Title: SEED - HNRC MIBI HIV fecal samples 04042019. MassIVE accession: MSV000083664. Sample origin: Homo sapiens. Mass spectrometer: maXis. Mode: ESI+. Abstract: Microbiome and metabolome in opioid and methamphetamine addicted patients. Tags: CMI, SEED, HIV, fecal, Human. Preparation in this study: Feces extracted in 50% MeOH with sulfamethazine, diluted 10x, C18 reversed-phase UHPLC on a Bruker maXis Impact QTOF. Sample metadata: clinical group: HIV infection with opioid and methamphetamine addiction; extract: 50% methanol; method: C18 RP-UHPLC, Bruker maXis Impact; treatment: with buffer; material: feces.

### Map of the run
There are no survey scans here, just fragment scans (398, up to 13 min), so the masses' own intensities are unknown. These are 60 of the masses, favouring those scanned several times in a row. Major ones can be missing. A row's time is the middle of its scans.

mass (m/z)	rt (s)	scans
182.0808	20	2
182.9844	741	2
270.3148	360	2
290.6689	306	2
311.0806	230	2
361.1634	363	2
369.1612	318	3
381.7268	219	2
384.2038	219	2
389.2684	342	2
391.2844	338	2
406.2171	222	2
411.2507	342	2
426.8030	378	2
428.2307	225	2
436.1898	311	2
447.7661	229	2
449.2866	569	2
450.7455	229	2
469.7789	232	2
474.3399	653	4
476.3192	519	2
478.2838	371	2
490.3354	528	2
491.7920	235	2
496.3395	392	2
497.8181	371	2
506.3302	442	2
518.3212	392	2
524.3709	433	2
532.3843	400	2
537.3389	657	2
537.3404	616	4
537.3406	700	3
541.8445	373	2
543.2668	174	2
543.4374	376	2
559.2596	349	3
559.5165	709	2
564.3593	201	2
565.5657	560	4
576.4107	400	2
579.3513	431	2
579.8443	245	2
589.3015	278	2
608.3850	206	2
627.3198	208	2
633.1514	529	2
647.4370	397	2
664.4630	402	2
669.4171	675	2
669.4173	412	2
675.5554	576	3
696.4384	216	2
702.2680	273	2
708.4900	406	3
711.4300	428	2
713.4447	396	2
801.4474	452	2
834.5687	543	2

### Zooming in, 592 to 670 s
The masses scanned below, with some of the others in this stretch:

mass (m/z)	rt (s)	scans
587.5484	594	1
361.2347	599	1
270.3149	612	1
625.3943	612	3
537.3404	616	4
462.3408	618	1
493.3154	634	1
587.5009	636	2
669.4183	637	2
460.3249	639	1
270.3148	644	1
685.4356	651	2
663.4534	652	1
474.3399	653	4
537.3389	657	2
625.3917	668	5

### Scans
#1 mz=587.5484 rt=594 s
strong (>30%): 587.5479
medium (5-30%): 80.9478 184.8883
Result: Ion formula C36H72N2NaO2+; adduct and structure open. This ion alone may not settle the call.

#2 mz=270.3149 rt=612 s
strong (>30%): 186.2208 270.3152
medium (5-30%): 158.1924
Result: Ion formula C18H40N+; adduct and structure open. A better scan would help confirm this.
Peaks:
186.2208: C12H28N+ loss of C6H12
270.3152: precursor

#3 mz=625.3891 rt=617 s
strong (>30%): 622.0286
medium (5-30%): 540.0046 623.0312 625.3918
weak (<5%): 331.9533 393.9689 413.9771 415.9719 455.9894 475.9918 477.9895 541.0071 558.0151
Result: Tentative composition C32H58NaO10+. This ion alone may not settle the call. Much of the strong signal is not assigned to this ion.

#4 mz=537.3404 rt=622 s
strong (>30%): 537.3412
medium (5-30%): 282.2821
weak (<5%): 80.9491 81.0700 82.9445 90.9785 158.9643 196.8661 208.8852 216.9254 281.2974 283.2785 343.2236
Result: Tentative composition C28H50NaO8+. This ion alone may not settle the call.

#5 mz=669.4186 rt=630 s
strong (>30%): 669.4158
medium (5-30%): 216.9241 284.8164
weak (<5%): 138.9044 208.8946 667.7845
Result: Tentative composition C34H62NaO11+. This ion alone may not settle the call.

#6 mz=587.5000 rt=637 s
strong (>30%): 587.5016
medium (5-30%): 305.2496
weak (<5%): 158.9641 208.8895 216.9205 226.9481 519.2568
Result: Reads as inorganic or metal-containing ion. A better scan would help confirm this.

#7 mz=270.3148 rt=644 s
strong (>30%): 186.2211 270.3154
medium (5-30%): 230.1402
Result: Ion formula C18H40N+; adduct and structure open. A better scan would help confirm this.
Peaks:
186.2211: C12H28N+ loss of C6H12
270.3154: precursor

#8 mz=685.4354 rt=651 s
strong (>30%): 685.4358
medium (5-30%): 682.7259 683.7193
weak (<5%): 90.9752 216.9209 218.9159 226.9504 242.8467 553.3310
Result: Ion formula C42H63NaO4P+; adduct and structure open. This ion alone may not settle the call.

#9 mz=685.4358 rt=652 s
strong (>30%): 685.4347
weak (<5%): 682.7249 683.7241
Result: Ion formula C42H63NaO4P+; adduct and structure open. This ion alone may not settle the call.

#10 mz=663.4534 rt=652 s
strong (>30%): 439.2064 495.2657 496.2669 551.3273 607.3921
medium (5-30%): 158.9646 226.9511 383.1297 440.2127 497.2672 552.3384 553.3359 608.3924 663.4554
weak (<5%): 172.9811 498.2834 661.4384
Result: Putatively Tris(2,4-di-tert-butylphenyl)phosphate (C42H63O4P, [M+H]+): CC(C)(C)c1cc(C(C)(C)C)ccc1OP(=O)(Oc1ccc(C(C)(C)C)cc1C(C)(C)C)Oc1ccc(C(C)(C)C)cc1C(C)(C)C.
Peaks:
495.2657: C30H40O4P+
551.3273: C34H48O4P+
607.3921: C38H56O4P+ loss of C4H8
663.4554: precursor

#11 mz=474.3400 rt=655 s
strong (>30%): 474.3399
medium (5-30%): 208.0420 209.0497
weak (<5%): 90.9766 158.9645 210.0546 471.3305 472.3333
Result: Candidate ion formulas, none certain: C29H48NO2S+ 0.58. Top candidate: [M+H]+ of C29H47NO2S. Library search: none.

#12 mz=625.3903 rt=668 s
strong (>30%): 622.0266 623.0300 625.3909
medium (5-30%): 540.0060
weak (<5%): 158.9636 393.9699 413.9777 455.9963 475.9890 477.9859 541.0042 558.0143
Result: Tentative composition C32H58NaO10+. This ion alone may not settle the call. Much of the strong signal is not assigned to this ion.

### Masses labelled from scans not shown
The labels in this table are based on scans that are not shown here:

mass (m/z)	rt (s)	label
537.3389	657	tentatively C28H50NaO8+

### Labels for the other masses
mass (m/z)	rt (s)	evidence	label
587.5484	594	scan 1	probably C36H72N2NaO2+
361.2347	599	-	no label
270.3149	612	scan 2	probably C18H40N+
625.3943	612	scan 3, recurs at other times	tentatively C32H58NaO10+ (the spectrum may be mixed) (perhaps background, or a peak's tail)
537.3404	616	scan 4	tentatively C28H50NaO8+
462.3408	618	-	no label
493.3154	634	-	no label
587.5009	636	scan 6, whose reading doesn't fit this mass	no label
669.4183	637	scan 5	tentatively C34H62NaO11+
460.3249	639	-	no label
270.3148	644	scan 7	probably C18H40N+
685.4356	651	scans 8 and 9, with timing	probably [M+Na]+ of the molecule that gives 663.4534 (putatively Tris(2,4-di-tert-butylphenyl)phosphate), usually a lab contaminant
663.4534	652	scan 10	putatively Tris(2,4-di-tert-butylphenyl)phosphate, C42H63O4P [M+H]+, usually a lab contaminant
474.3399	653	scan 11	no label
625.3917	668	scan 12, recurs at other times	tentatively C32H58NaO10+ (the spectrum may be mixed) (perhaps background, or a peak's tail)

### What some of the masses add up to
- At 652 s, 2 masses probably come from one molecule, putatively Tris(2,4-di-tert-butylphenyl)phosphate (C42H63O4P), usually a lab contaminant: 663.4534 [M+H]+ and 685.4356 [M+Na]+.